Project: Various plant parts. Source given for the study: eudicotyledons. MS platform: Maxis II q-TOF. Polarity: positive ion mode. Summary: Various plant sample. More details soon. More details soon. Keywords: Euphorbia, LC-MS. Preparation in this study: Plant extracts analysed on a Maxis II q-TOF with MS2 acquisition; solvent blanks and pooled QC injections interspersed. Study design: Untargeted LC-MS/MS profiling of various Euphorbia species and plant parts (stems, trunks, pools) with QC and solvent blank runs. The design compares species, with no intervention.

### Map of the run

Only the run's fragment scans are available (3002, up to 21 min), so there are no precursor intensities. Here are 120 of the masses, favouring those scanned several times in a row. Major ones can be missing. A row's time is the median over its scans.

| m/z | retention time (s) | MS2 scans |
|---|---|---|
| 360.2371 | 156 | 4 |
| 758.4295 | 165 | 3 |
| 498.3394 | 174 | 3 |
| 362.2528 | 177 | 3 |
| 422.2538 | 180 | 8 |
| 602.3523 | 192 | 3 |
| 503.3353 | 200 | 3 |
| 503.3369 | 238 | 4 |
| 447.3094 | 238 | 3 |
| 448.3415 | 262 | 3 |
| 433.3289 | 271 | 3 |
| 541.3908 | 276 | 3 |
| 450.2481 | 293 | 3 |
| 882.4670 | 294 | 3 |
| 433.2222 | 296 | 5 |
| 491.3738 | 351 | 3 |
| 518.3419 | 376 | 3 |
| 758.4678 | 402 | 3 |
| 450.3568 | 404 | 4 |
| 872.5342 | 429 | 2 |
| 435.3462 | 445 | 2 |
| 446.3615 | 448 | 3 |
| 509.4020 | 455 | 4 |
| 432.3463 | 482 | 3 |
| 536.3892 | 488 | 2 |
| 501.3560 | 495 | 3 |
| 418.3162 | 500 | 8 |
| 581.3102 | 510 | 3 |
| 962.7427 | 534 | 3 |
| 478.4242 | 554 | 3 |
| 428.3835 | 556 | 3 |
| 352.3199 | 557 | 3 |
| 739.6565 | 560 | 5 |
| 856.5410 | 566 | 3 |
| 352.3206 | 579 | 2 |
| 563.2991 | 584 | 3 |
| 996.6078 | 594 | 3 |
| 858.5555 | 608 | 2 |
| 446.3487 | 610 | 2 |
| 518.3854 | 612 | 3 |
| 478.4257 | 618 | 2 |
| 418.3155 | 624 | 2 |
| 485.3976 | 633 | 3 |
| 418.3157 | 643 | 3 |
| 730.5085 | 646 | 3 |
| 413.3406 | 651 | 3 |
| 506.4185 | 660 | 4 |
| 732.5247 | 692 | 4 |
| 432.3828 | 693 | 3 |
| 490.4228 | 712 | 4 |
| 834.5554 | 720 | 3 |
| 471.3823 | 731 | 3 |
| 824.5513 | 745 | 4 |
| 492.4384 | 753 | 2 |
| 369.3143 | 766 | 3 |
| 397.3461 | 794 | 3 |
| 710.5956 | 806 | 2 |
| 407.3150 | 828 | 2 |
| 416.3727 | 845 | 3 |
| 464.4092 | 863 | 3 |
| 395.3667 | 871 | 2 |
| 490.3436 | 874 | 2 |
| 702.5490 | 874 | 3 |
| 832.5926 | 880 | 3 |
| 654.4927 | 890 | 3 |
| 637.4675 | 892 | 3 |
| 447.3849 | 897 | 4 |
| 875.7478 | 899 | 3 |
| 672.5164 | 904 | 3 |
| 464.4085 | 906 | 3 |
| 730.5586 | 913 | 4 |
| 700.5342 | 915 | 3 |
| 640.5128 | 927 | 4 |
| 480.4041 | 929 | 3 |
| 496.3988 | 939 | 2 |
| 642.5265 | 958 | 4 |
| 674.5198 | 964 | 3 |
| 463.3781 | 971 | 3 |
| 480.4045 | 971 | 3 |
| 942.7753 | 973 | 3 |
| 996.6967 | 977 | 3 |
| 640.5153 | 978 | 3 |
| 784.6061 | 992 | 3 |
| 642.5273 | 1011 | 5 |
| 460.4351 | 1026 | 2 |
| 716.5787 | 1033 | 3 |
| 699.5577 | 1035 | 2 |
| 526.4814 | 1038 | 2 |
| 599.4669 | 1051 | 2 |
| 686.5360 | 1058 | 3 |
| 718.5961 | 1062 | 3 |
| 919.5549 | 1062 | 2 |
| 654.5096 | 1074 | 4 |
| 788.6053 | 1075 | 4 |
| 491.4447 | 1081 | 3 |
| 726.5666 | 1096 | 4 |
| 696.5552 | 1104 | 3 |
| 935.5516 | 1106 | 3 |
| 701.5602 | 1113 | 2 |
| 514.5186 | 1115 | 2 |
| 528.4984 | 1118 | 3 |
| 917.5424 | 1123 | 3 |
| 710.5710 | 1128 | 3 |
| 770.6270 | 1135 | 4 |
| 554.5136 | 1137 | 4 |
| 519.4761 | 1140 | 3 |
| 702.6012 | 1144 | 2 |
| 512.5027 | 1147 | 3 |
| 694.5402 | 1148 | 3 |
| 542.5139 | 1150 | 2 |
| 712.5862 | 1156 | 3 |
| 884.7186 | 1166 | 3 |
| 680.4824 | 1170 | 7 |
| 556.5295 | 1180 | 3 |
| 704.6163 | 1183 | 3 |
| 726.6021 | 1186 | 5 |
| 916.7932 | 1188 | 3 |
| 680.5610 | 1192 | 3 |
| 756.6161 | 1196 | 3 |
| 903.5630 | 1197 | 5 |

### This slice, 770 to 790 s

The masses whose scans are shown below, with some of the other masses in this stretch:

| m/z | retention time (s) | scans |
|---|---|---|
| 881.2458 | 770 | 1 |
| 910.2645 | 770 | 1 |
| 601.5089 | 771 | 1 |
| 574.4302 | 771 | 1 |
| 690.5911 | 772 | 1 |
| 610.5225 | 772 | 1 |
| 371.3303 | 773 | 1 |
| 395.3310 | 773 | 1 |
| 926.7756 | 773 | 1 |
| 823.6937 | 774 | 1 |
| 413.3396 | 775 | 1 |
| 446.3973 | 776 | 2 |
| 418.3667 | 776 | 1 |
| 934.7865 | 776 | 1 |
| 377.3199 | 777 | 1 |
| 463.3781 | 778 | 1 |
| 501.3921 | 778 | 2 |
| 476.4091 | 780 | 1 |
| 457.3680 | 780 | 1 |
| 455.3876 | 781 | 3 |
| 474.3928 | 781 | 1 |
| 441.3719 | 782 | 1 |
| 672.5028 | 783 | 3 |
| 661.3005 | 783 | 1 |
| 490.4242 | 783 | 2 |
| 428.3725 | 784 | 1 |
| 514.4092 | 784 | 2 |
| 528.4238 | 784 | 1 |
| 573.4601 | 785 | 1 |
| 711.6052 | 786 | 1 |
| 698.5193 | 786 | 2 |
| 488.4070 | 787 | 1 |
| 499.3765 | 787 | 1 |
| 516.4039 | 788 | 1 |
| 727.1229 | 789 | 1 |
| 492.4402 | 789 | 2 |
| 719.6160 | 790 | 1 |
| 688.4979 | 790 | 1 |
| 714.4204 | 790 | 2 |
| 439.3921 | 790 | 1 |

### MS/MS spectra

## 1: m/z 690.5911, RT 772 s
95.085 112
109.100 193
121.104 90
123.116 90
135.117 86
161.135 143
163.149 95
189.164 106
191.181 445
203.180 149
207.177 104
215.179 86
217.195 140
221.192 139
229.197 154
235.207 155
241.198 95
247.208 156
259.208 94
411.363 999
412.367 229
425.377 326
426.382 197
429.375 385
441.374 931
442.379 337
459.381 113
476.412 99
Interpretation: No annotation.

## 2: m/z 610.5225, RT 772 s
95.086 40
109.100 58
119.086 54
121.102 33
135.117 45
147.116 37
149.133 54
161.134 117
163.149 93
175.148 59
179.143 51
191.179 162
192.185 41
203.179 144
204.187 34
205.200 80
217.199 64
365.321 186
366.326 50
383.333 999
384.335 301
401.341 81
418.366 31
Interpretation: Formula candidates: C40H68NO3+ 0.18.

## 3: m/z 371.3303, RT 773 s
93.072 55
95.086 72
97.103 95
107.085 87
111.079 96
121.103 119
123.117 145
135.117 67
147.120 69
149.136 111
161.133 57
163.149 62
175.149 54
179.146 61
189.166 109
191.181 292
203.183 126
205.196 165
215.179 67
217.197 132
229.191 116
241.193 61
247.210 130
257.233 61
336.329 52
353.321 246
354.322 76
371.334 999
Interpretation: The ion is C26H43O+.
Annotated peaks: 95.086 C7H11+; 97.103 C7H13+; 107.085 C8H11+; 111.079 C7H11O+; 191.181 C14H23+ (C12H20O lost); 205.196 C15H25+ (C11H18O lost); 215.179 C16H23+ (C10H20O lost); 241.193 C18H25+ (C8H18O lost); 353.321 C26H41+ (H2O lost); 371.334 precursor

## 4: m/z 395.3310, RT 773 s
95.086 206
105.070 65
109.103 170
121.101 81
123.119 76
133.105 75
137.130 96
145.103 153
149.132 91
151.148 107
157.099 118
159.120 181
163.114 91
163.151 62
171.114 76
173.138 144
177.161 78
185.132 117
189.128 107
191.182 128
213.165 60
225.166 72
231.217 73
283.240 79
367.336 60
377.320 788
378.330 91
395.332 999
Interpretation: Ion formula probably C28H43O+. Class: Steroids and steroid derivatives.
Annotated peaks: 95.086 C7H11+; 105.070 C8H9+; 109.103 C8H13+; 137.130 C10H17+; 151.148 C11H19+; 185.132 C14H17+; 189.128 C13H17O+; 213.165 C16H21+ (C12H22O lost); 283.240 C21H31+ (C7H12O lost); 367.336 C27H43+ (CO lost); 377.320 C28H41+ (H2O lost); 395.332 precursor
Candidates for C28H42O [M+H]+, with the chance of each: C=C1CCC(O)CC1=CC=C1CCCC2(C)C1CCC2C(C)C=CC(=C)C(C)C 13%; ergosta-5,7,22,24(28)-tetraen-3beta-ol, C=C(C=CC(C)C1CCC2C3=CC=C4CC(O)CCC4(C)C3CCC21C)C(C)C 9%; CC(C=CC(C)C1CCC2C3=CC=C4CCCCC4(C)C3CCC21C)=C(C)CO 4%; not listed 74%

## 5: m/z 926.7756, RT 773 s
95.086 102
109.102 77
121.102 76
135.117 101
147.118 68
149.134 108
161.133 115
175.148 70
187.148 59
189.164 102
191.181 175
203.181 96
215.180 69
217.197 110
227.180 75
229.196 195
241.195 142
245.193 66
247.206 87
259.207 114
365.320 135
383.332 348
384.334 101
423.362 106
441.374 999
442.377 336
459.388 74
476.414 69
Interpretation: By mass alone: 109.102 C8H13+, 95.086 C7H11+.

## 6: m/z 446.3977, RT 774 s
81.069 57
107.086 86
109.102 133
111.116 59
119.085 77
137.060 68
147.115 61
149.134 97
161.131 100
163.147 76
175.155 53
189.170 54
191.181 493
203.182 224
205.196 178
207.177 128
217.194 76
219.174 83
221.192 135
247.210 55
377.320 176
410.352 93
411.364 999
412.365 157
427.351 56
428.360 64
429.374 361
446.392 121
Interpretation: Likely formula C29H48O2 ([M+NH4]+, ion C29H52NO2+).
Annotated peaks: 81.069 C6H9+; 107.086 C8H11+; 109.102 C8H13+; 111.116 C8H15+; 119.085 C9H11+; 137.060 C8H9O2+; 191.181 C14H23+; 205.196 C15H25+; 217.194 C16H25+; 219.174 C15H23O+; 221.192 C15H25O+; 411.364 C29H47O+ (H2O + NH3 lost); 429.374 C29H49O2+ (NH3 lost)

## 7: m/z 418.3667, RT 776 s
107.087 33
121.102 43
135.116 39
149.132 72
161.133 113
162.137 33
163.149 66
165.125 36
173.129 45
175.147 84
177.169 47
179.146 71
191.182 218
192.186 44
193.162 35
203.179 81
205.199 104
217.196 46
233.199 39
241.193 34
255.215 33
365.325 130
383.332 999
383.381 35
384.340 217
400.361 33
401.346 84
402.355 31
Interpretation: Likely formula C27H44O2 ([M+NH4]+, ion C27H48NO2+).
Annotated peaks: 203.179 C15H23+; 217.196 C16H25+; 383.332 C27H43O+ (H2O + NH3 lost)

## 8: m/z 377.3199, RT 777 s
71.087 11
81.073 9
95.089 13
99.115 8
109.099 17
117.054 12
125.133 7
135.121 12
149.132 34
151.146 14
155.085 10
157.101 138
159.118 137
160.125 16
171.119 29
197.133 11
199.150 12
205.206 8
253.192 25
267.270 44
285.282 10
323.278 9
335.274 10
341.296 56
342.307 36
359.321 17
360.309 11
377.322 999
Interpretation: Ion formula probably C28H41+. Another ion of the same compound would help confirm this.
Annotated peaks: 71.087 C5H11+; 99.115 C7H15+; 125.133 C9H17+; 151.146 C11H19+; 155.085 C12H11+; 157.101 C12H13+; 197.133 C15H17+ (C13H24 lost); 199.150 C15H19+ (C13H22 lost); 253.192 C19H25+ (C9H16 lost); 335.274 C25H35+ (C3H6 lost); 377.322 precursor

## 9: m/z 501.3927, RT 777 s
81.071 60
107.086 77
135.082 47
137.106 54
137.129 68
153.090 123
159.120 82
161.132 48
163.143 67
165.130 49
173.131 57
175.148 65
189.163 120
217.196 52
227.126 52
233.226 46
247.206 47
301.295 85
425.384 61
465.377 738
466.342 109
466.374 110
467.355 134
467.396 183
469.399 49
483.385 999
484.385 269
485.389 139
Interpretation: Losses from the precursor: H2O to 483.385. By mass alone: 107.086 C8H11+, 81.071 C6H9+.

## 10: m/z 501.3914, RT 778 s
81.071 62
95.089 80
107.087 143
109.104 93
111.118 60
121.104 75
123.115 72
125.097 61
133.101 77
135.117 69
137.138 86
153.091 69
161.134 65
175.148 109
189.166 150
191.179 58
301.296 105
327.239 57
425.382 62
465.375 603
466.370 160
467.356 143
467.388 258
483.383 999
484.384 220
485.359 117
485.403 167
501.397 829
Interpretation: Ion formula probably C32H53O4+. Another ion of the same compound would help confirm this.
Annotated peaks: 81.071 C6H9+; 107.087 C8H11+; 111.118 C8H15+; 125.097 C8H13O+; 153.091 C9H13O2+; 191.179 C14H23+; 465.375 C32H49O2+ (2 H2O lost); 467.356 C31H47O3+; 483.383 C32H51O3+ (H2O lost); 485.359 C31H49O4+ (CH4 lost); 501.397 precursor

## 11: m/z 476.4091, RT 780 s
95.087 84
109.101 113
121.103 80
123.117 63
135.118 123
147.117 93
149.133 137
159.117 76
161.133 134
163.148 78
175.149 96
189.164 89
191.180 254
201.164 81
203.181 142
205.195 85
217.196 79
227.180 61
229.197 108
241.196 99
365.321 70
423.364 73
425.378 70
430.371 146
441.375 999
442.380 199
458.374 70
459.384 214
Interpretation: The ion is C30H54NO3+.
Annotated peaks: 95.087 C7H11+; 109.101 C8H13+; 189.164 C14H21+; 191.180 C14H23+; 201.164 C15H21+; 203.181 C15H23+; 205.195 C15H25+; 217.196 C16H25+; 227.180 C17H23+; 229.197 C17H25+; 241.196 C18H25+; 365.321 C27H41+; 423.364 C30H47O+ (2 H2O + NH3 lost); 430.371 C28H48NO2+ (C2H6O lost); 441.375 C30H49O2+ (H2O + NH3 lost); 459.384 C30H51O3+ (NH3 lost)

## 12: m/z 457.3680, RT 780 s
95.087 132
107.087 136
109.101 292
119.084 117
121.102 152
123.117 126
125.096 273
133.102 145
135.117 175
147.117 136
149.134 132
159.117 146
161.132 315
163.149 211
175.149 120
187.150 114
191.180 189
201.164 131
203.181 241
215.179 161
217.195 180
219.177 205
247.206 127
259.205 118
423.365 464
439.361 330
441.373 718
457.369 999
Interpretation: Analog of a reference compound (CC(=O)OC(C)(C)C1CCC(C)(C2CCC3(C)C2CCC2C4(C)CCC(=O)C(C)(C)C4CCC23C)O1); mass difference -44.0262, -C2H4O. Ion C30H49O3+, neutral C30H48O3. The scaffold is a hypothesis.
Annotated peaks: 95.087 C7H11+; 107.087 C8H11+; 109.101 C8H13+; 119.084 C9H11+; 125.096 C8H13O+; 201.164 C15H21+; 203.181 C15H23+; 215.179 C16H23+; 217.195 C16H25+; 439.361 C30H47O2+ (H2O lost); 457.369 precursor

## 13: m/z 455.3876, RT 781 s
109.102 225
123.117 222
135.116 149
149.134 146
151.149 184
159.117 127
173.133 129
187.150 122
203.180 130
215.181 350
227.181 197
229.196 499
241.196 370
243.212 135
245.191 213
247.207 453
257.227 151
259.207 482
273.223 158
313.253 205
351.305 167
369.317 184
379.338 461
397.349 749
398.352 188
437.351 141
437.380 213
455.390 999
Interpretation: The ion is C31H51O2+.
Annotated peaks: 109.102 C8H13+; 151.149 C11H19+; 173.133 C13H17+; 187.150 C14H19+; 203.180 C15H23+; 215.181 C16H23+; 227.181 C17H23+; 229.196 C17H25+; 241.196 C18H25+; 243.212 C18H27+; 245.191 C17H25O+; 247.207 C17H27O+; 257.227 C19H29+ (C12H22O2 lost); 259.207 C18H27O+ (C13H24O lost); 273.223 C19H29O+ (C12H22O lost); 313.253 C22H33O+ (C9H18O lost); 351.305 C26H39+ (C5H12O2 lost); 369.317 C26H41O+ (C5H10O lost); 379.338 C28H43+ (C3H8O2 lost); 397.349 C28H45O+ (C3H6O lost); 437.380 C31H49O+ (H2O lost); 455.390 precursor

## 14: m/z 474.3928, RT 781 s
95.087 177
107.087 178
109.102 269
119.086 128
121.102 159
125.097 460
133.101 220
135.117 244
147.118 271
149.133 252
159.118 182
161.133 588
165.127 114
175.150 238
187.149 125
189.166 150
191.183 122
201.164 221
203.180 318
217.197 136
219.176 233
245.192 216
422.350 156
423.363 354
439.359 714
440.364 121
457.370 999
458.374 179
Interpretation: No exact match. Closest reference: 2a-Acetoxy-3,22-stictandione, CC(=O)OC1CC2(C)C(CCC3(C)C2CCC2C4(C)CCC(C)(C)C(=O)C4CCC23C)C(C)(C)C1=O ([M+NH4]+ 516.4047), shifted by -42.0106 (-C2H2O). That gives C30H48O3 ([M+NH4]+). The scaffold is a hypothesis.
Annotated peaks: 95.087 C7H11+; 107.087 C8H11+; 109.102 C8H13+; 119.086 C9H11+; 125.097 C8H13O+; 187.149 C14H19+; 201.164 C15H21+; 203.180 C15H23+; 219.176 C15H23O+; 439.359 C30H47O2+ (H2O + NH3 lost); 457.370 C30H49O3+ (NH3 lost)

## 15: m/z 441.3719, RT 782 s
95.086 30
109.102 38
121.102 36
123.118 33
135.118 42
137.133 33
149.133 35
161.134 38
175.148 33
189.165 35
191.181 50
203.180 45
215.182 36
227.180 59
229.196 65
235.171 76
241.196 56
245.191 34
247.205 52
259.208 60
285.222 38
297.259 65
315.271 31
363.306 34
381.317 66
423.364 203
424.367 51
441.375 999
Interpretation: The ion is C30H49O2+.
Annotated peaks: 95.086 C7H11+; 109.102 C8H13+; 137.133 C10H17+; 189.165 C14H21+; 191.181 C14H23+; 203.180 C15H23+; 227.180 C17H23+; 229.196 C17H25+; 235.171 C15H23O2+; 241.196 C18H25+; 245.191 C17H25O+ (C13H24O lost); 247.205 C17H27O+ (C13H22O lost); 259.208 C18H27O+ (C12H22O lost); 285.222 C20H29O+ (C10H20O lost); 297.259 C22H33+ (C8H16O2 lost); 315.271 C22H35O+ (C8H14O lost); 363.306 C27H39+; 381.317 C27H41O+ (C3H8O lost); 423.364 C30H47O+ (H2O lost); 441.375 precursor

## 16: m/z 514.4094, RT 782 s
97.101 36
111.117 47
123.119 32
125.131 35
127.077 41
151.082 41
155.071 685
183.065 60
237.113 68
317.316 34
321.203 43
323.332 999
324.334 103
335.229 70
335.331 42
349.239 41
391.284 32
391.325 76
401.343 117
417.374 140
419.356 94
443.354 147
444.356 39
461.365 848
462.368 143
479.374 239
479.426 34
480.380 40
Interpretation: Losses from the precursor: H2O + NH3 to 479.374. Formula candidates: C29H56NO6+ 0.52. Assuming C29H56NO6+: assigned product ions: 479.374 C29H51O5+, 461.365 C29H49O4+, 443.354 C29H47O3+, 419.356 C27H47O3+, 417.374 C28H49O2+, 401.343 C27H45O2+, 335.331 C23H43O+, 323.332 C22H43O+, 237.113 C13H17O4+, 183.065 C9H11O4+, 155.071 C8H11O3+, 111.117 C8H15+.

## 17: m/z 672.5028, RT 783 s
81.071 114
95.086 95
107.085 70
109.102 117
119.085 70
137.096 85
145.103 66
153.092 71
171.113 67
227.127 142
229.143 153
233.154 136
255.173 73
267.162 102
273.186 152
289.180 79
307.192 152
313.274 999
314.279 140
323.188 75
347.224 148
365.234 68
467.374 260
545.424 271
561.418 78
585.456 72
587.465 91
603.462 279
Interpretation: By mass alone: 109.102 C8H13+, 95.086 C7H11+, 81.071 C6H9+. Formula candidates: C37H70NO9+ 0.21.

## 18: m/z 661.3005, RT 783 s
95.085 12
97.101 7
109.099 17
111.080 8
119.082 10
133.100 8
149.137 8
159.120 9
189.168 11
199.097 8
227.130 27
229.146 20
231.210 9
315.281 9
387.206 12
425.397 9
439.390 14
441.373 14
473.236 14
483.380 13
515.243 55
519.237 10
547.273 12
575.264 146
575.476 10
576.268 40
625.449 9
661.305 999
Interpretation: Losses from the precursor: C6H10O4 to 515.243. By mass alone: 97.101 C7H13+.

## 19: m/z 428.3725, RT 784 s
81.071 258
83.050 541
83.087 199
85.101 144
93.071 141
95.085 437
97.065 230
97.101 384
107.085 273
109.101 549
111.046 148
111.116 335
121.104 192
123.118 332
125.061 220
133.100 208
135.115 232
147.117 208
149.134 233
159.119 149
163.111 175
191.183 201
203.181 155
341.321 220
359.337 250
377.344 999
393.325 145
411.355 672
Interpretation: The ion is C25H50NO4+.
Annotated peaks: 81.071 C6H9+; 83.050 C5H7O+; 83.087 C6H11+; 85.101 C6H13+; 93.071 C7H9+; 95.085 C7H11+; 97.065 C6H9O+; 97.101 C7H13+; 107.085 C8H11+; 109.101 C8H13+; 111.116 C8H15+; 125.061 C7H9O2+; 163.111 C11H15O+; 203.181 C15H23+

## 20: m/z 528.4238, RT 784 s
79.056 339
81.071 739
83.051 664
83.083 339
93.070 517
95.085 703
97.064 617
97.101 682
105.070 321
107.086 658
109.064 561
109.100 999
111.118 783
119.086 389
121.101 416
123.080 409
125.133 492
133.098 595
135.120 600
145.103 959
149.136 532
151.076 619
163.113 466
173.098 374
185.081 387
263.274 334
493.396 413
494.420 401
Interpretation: By mass alone: 125.133 C9H17+, 111.118 C8H15+, 107.086 C8H11+, 97.101 C7H13+, 81.071 C6H9+, 79.056 C6H7+.

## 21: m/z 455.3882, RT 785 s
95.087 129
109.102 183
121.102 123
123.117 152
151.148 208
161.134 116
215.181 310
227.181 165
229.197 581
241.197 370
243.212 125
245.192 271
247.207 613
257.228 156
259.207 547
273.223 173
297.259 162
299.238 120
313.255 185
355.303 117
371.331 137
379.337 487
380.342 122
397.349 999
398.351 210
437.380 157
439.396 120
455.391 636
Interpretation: The ion is C31H51O2+.
Annotated peaks: 95.087 C7H11+; 109.102 C8H13+; 151.148 C11H19+; 215.181 C16H23+; 227.181 C17H23+; 229.197 C17H25+; 241.197 C18H25+; 243.212 C18H27+; 245.192 C17H25O+; 247.207 C17H27O+; 257.228 C19H29+ (C12H22O2 lost); 259.207 C18H27O+ (C13H24O lost); 273.223 C19H29O+ (C12H22O lost); 297.259 C22H33+ (C9H18O2 lost); 299.238 C21H31O+ (C10H20O lost); 313.255 C22H33O+ (C9H18O lost); 371.331 C26H43O+ (C5H8O lost); 379.337 C28H43+ (C3H8O2 lost); 397.349 C28H45O+ (C3H6O lost); 437.380 C31H49O+ (H2O lost); 455.391 precursor

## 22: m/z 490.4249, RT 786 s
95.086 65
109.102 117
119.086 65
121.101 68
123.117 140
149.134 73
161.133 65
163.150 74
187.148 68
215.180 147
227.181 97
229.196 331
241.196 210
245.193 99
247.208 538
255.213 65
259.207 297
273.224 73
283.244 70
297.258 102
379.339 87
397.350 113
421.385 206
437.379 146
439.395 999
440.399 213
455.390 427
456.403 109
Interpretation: Likely formula C31H52O3 ([M+NH4]+, ion C31H56NO3+).
Annotated peaks: 95.086 C7H11+; 109.102 C8H13+; 119.086 C9H11+; 187.148 C14H19+; 215.180 C16H23+; 227.181 C17H23+; 229.196 C17H25+; 241.196 C18H25+; 247.208 C17H27O+; 255.213 C19H27+; 259.207 C18H27O+; 273.224 C19H29O+; 379.339 C28H43+; 397.350 C28H45O+; 437.379 C31H49O+ (2 H2O + NH3 lost); 455.390 C31H51O2+ (H2O + NH3 lost)

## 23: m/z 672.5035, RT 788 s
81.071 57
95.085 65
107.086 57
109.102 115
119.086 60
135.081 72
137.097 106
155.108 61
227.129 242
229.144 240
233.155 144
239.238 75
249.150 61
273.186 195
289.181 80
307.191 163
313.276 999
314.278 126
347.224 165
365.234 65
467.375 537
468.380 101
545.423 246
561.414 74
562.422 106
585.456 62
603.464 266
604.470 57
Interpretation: By mass alone: 155.108 C9H15O2+, 109.102 C8H13+, 107.086 C8H11+, 81.071 C6H9+. Formula candidates: C37H70NO9+ 0.21.

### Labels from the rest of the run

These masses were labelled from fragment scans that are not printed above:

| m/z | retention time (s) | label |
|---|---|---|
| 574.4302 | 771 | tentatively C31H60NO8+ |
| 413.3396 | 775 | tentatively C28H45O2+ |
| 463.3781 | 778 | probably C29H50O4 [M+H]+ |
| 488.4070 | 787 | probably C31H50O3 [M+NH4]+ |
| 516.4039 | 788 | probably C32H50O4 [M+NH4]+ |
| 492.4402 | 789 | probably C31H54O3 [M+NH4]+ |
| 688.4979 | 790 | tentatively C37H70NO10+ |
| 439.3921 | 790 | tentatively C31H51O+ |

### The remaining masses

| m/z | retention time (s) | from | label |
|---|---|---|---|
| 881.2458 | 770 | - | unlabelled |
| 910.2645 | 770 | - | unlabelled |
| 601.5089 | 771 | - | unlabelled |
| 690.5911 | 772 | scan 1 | unlabelled |
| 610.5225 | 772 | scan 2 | unlabelled |
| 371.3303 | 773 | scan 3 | C26H43O+ |
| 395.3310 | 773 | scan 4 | tentatively C28H43O+ |
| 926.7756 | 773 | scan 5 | unlabelled |
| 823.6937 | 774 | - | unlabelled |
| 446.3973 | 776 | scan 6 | probably C29H48O2 [M+NH4]+ |
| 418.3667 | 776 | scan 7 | probably C27H44O2 [M+NH4]+ |
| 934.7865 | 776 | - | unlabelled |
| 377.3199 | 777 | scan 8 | tentatively C28H41+ |
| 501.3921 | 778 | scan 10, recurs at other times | tentatively C32H53O4+ (perhaps background, or a peak's tail) |
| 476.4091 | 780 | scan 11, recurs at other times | C30H54NO3+ (perhaps background, or a peak's tail) |
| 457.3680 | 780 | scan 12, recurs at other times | C30H49O3+ (perhaps background, or a peak's tail) |
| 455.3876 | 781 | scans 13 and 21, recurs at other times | C31H51O2+ (perhaps background, or a peak's tail) |
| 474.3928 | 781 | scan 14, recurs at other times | probably C30H48O3 [M+NH4]+ (perhaps background, or a peak's tail) |
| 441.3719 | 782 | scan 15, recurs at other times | C30H49O2+ (perhaps background, or a peak's tail) |
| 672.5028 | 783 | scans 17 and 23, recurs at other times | unlabelled (perhaps background, or a peak's tail) |
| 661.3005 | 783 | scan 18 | unlabelled |
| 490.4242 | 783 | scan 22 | probably C31H52O3 [M+NH4]+ |
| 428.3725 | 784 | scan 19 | C25H50NO4+ |
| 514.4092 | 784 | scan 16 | unlabelled |
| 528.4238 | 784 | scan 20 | unlabelled |
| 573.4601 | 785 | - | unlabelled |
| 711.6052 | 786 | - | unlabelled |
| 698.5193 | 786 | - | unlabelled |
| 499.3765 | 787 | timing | probably [M+H]+ of the molecule that gives 516.4039 (C32H50O4) |
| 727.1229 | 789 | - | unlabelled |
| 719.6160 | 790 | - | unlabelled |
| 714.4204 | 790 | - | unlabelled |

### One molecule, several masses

- At 788 s, 2 masses probably come from one molecule, C32H50O4: 516.4039 [M+NH4]+ and 499.3765 [M+H]+.